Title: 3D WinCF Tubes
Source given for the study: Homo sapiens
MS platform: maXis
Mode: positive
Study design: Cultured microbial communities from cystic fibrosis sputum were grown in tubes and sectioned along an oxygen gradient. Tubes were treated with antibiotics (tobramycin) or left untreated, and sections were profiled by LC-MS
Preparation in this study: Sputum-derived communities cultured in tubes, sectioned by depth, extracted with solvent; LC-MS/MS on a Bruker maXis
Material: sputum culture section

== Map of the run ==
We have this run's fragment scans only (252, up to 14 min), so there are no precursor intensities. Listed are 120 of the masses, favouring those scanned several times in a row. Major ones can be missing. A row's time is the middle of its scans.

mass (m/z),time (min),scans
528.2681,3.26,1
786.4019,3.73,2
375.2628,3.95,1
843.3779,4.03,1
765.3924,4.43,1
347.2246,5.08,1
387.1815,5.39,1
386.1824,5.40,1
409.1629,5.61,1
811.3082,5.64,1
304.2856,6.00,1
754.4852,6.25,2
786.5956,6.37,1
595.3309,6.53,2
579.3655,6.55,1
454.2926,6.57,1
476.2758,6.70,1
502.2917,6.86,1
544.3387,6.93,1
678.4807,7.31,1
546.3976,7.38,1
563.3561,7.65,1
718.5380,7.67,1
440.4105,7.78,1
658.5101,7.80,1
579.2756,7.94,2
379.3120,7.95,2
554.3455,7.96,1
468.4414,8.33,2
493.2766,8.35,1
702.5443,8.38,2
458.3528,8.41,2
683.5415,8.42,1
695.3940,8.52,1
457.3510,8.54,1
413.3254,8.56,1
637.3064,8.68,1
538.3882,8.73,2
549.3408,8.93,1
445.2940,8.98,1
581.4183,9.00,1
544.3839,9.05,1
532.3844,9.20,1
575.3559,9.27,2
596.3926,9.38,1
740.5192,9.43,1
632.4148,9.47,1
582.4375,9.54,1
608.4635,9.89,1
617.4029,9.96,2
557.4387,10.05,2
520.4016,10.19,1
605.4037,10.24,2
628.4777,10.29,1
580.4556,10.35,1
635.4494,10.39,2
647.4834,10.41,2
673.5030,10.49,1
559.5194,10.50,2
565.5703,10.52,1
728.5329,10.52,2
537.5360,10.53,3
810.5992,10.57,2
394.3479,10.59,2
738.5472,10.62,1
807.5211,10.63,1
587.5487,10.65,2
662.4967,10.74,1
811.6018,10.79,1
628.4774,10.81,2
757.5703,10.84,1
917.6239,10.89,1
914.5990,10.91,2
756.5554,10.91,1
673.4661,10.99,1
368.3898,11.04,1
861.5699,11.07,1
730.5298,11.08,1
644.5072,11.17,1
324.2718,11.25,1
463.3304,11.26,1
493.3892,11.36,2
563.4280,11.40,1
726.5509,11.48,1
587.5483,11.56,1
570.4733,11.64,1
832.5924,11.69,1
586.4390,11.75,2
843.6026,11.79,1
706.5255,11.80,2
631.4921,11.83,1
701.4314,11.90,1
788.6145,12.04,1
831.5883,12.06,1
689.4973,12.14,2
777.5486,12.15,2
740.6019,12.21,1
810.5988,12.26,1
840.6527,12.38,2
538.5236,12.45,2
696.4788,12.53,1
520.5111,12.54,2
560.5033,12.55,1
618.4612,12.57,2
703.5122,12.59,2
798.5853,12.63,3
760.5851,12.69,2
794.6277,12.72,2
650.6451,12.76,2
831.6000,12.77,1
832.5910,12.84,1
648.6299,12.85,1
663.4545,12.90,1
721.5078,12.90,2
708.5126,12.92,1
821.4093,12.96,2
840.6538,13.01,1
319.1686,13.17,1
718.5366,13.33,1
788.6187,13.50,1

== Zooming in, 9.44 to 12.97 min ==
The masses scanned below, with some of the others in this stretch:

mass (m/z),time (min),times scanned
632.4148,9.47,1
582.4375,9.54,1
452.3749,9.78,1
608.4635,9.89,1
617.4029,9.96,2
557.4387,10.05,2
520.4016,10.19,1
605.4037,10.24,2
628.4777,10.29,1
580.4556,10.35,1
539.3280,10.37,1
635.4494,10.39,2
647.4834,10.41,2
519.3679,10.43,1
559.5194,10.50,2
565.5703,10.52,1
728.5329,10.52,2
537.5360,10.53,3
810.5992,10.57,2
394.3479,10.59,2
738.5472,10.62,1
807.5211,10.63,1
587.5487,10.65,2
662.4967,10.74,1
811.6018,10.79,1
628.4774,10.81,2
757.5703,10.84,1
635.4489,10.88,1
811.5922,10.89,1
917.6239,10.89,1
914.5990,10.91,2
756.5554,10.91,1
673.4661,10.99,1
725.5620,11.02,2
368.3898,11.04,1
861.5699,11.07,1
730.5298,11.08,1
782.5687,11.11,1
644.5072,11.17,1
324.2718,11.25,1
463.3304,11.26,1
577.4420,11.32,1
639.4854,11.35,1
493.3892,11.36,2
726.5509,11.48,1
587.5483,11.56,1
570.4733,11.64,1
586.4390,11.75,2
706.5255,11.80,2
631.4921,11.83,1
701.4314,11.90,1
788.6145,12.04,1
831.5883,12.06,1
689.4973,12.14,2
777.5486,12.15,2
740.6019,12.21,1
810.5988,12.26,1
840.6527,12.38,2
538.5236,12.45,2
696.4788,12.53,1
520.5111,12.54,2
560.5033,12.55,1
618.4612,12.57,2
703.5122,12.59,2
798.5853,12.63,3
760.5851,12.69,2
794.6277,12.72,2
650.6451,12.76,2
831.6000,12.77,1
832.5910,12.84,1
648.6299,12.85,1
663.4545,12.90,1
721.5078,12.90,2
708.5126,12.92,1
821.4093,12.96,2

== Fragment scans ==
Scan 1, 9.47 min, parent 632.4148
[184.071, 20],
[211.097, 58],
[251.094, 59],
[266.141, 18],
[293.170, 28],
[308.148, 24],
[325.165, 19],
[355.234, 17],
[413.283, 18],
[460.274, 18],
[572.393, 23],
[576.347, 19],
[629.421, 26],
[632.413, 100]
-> Losses from the precursor: C4H8 to 576.347, C2H4O2 to 572.393. No confident formula. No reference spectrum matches.

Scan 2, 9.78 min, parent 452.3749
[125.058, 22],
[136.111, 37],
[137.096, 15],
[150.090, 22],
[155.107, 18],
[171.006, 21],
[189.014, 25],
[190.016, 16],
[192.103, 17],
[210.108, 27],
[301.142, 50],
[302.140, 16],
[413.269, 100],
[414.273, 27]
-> Fragments with one fitting formula: 155.107 C9H15O2+. No confident formula. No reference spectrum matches.

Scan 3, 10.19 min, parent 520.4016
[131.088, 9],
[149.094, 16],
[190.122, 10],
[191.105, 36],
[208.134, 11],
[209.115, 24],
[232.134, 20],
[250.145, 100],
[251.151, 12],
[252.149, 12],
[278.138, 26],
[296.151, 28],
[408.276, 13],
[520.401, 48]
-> No confident formula. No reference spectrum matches.

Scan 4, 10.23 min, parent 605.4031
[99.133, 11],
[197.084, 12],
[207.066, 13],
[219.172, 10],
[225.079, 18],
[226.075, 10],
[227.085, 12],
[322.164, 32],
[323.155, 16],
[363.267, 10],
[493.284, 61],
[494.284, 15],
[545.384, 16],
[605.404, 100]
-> Tentative composition C33H58NaO8+. This scan alone may not settle the call.

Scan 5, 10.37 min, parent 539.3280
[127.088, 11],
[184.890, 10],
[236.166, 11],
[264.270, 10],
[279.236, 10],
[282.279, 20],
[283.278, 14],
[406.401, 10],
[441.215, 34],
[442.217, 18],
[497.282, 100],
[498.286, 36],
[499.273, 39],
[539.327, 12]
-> Losses from the precursor: C3H6 to 497.282. Tentative composition C31H49NaO4P+. This ion alone may not settle the call.

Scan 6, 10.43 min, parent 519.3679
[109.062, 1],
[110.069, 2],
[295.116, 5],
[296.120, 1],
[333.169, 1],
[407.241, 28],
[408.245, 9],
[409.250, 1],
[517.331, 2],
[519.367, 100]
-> Ion C29H52NaO6+, likely [M+Na]+ of C29H52O6; structure open.

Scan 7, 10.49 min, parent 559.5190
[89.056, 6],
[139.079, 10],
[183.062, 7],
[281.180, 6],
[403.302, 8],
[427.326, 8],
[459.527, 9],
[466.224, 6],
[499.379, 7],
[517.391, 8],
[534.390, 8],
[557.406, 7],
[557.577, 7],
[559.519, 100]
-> Composition C34H68N2NaO2+; not identified further. This ion alone may not settle the call.

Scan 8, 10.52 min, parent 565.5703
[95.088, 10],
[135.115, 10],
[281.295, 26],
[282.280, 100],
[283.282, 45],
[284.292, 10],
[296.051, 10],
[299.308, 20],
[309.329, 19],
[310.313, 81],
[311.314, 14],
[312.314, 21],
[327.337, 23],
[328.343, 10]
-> Composition C36H73N2O2+; not identified further. This scan alone may not settle the call.

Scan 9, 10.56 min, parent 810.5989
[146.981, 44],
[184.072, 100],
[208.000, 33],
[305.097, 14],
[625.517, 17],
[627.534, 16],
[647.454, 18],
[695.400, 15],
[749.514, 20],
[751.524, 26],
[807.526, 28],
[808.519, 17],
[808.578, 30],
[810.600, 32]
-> Losses from the precursor: C3H9N to 751.524. Fragments: 751.524 C43H76O8P+, 627.534 C41H71O4+. Likely the lipid PC 38:4 (C46H84NO8P, [M+H]+).

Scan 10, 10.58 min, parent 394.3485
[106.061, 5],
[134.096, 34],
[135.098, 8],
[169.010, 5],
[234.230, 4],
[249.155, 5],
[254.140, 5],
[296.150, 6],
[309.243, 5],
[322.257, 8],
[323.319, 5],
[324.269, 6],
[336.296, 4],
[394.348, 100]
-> Composition C28H44N+; not identified further. This scan alone may not settle the call.

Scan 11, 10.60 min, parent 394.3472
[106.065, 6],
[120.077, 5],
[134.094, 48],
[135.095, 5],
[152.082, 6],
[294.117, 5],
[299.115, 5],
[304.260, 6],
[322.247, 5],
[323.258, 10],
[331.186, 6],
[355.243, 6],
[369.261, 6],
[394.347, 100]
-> Tentative composition C28H44N+.

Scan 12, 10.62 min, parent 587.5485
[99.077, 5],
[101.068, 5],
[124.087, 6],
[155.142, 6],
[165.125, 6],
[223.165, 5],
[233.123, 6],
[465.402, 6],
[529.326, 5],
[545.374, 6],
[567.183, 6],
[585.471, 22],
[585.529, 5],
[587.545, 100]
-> Tentative composition C36H72N2NaO2+. This ion alone may not settle the call.

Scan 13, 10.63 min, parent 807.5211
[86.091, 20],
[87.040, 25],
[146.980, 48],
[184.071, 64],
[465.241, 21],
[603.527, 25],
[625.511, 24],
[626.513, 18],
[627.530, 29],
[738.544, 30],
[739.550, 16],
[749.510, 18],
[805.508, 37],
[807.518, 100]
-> No confident formula. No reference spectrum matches.

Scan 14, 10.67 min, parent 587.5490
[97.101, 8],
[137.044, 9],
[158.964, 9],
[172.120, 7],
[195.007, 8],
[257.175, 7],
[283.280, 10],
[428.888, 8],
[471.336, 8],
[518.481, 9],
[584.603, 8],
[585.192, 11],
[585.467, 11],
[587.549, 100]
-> Tentative composition C36H72N2NaO2+. This ion alone may not settle the call.

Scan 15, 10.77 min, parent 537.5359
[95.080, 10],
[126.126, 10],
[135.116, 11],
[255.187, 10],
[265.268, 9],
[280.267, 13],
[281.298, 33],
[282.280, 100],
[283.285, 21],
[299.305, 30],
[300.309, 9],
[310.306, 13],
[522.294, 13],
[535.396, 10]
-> Tentative composition C34H69N2O2+.
Structure candidates for C34H68N2O2 [M+H]+, most likely first:
- N-[2-(hexadecanoylamino)ethyl]hexadecanamide, CCCCCCCCCCCCCCCC(=O)NCCNC(=O)CCCCCCCCCCCCCCC: 0.29
- other: 0.71

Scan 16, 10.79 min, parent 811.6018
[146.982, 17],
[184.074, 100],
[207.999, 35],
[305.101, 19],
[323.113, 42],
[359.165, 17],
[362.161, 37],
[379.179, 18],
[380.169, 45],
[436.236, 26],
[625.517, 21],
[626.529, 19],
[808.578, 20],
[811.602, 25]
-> Tentative composition C45H84N2O8P+.

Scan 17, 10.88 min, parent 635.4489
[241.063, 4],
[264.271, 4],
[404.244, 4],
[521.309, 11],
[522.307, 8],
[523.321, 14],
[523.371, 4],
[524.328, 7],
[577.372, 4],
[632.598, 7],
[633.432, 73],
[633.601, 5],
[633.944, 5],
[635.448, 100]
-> Tentative composition C35H64NaO8+. This ion alone may not settle the call.

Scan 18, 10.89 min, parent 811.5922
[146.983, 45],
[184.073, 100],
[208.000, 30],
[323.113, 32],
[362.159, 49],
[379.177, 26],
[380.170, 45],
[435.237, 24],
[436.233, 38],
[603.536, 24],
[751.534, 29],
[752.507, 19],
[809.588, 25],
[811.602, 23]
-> Tentative composition C45H84N2O8P+. This scan alone may not settle the call.

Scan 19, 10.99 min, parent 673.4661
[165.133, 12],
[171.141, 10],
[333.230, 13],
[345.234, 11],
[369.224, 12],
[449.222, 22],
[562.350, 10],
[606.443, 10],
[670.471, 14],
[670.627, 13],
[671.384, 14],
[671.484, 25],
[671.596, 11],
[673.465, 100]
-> Tentative composition C40H65O8+. This scan alone may not settle the call.

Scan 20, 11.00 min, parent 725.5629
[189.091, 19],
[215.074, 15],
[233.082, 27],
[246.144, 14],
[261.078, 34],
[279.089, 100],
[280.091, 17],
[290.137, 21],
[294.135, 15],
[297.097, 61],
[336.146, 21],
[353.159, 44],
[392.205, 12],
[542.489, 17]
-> No confident formula. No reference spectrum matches.

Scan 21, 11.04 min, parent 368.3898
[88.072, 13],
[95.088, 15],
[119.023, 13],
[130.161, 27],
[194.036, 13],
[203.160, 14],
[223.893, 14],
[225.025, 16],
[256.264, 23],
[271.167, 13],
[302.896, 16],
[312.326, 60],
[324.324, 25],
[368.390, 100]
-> Losses from the precursor: C4H8 to 312.326. Peaks explained: 324.324 C21H42NO+, 312.326 C20H42NO+. Tentative composition C24H50NO+.

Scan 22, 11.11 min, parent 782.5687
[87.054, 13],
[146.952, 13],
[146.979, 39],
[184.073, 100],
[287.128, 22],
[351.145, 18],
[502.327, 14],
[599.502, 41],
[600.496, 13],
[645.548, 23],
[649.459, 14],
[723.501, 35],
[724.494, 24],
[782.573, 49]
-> Ion C44H81NO8P+, likely [M+H]+ of C44H80NO8P; structure open. Class: Glycerophospholipids.

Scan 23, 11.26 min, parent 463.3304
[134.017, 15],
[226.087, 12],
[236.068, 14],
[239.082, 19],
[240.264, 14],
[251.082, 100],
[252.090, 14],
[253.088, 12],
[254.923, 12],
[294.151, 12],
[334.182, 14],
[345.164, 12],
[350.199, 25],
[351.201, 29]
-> Composition C30H43N2O2+; not identified further. This scan alone may not settle the call.

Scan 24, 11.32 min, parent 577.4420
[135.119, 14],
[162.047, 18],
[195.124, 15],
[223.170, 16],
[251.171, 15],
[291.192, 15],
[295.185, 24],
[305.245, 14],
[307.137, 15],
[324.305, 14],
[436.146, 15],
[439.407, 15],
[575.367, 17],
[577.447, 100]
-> Tentative composition C35H61O6+. This scan alone may not settle the call.

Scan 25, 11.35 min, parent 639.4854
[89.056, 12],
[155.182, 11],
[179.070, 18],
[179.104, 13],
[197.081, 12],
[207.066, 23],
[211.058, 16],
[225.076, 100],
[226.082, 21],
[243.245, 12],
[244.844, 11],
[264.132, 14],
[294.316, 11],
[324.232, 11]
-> Tentative composition C37H67O8+. This ion alone may not settle the call.

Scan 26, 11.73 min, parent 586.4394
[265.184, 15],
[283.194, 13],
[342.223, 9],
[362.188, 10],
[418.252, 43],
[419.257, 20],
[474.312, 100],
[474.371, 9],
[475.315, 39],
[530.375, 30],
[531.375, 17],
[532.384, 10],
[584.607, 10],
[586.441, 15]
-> Losses from the precursor: C4H8 to 530.375. Tentative composition C38H56N3O2+. This scan alone may not settle the call.

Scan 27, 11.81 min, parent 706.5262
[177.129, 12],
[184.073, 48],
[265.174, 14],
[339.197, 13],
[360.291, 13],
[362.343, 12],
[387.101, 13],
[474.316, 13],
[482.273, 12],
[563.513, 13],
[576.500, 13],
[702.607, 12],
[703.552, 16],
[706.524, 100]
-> No confident formula. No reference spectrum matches.

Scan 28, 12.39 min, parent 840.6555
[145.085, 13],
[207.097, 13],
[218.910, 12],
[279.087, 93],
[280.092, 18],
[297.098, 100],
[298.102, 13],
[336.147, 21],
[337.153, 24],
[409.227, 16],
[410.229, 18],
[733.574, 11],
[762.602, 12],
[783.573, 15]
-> Losses from the precursor: C6H6 to 762.602. Tentative composition C48H90NO10+. This scan alone may not settle the call.

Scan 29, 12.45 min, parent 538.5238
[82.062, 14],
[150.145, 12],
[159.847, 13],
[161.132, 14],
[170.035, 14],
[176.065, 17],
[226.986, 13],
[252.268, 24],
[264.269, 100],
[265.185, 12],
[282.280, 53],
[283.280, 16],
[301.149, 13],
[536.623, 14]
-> Composition C34H68NO3+; not identified further. This scan alone may not settle the call.

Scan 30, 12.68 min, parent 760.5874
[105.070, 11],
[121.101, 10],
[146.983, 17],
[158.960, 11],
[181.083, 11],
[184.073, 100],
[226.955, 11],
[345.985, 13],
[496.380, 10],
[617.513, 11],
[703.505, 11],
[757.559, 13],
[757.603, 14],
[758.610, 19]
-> Likely the lipid PC 34:1 (C42H82NO8P, [M+H]+).

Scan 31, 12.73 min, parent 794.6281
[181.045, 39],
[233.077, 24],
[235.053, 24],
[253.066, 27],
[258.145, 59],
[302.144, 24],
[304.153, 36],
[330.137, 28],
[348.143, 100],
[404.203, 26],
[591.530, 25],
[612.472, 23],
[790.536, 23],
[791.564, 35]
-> Tentative composition C50H84NO6+.

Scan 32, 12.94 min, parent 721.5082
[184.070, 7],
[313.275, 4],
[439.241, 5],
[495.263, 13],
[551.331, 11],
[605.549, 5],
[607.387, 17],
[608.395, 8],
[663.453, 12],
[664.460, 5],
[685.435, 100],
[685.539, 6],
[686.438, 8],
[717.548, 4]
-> Tentative composition C44H70N2O4P+. This ion alone may not settle the call. Some main peaks are unassigned, so the spectrum may be mixed.

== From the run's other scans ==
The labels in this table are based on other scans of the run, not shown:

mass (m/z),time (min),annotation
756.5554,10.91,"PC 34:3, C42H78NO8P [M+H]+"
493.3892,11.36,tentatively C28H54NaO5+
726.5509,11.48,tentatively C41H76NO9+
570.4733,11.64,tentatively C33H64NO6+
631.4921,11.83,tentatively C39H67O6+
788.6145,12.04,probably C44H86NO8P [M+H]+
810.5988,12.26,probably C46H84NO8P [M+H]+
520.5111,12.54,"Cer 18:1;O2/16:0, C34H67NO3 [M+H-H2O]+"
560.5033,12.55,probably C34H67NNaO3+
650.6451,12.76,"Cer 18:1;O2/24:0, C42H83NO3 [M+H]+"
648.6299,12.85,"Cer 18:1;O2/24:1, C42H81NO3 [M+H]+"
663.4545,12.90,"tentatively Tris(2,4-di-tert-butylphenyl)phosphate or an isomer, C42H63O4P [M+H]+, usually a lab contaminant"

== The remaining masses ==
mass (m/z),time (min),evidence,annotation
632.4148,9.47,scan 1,no label
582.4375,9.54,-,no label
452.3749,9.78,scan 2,no label
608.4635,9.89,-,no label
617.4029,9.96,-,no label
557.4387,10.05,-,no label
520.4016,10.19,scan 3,no label
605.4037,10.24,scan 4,tentatively C33H58NaO8+
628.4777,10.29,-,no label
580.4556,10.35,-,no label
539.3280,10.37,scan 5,tentatively C31H49NaO4P+
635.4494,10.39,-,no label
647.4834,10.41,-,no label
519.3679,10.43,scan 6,probably C29H52O6 [M+Na]+
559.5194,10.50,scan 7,probably C34H68N2NaO2+
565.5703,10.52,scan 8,probably C36H73N2O2+
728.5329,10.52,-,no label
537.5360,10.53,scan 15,tentatively C34H69N2O2+
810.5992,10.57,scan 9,"likely PC 38:4, C46H84NO8P [M+H]+"
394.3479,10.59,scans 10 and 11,probably C28H44N+
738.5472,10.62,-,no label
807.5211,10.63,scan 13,no label
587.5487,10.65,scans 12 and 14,tentatively C36H72N2NaO2+
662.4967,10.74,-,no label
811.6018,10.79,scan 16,tentatively C45H84N2O8P+
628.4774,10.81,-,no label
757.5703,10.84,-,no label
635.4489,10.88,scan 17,tentatively C35H64NaO8+
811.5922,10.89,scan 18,tentatively C45H84N2O8P+
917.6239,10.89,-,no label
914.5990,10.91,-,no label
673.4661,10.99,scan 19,tentatively C40H65O8+
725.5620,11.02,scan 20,no label
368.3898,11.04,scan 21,tentatively C24H50NO+
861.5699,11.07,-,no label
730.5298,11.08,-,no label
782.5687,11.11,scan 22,probably C44H80NO8P [M+H]+
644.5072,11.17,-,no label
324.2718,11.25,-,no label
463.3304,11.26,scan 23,probably C30H43N2O2+
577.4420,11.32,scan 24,tentatively C35H61O6+
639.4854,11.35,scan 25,tentatively C37H67O8+
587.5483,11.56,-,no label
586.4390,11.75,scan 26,tentatively C38H56N3O2+
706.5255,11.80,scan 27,no label
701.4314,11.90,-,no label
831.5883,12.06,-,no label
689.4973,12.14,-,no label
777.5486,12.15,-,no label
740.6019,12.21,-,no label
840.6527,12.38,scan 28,tentatively C48H90NO10+
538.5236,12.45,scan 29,probably C34H68NO3+
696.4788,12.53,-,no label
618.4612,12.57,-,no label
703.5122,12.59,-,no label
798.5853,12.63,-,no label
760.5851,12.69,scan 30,"likely PC 34:1, C42H82NO8P [M+H]+"
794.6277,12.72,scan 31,tentatively C50H84NO6+
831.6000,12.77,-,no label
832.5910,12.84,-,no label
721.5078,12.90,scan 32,tentatively C44H70N2O4P+ (the spectrum may be mixed)
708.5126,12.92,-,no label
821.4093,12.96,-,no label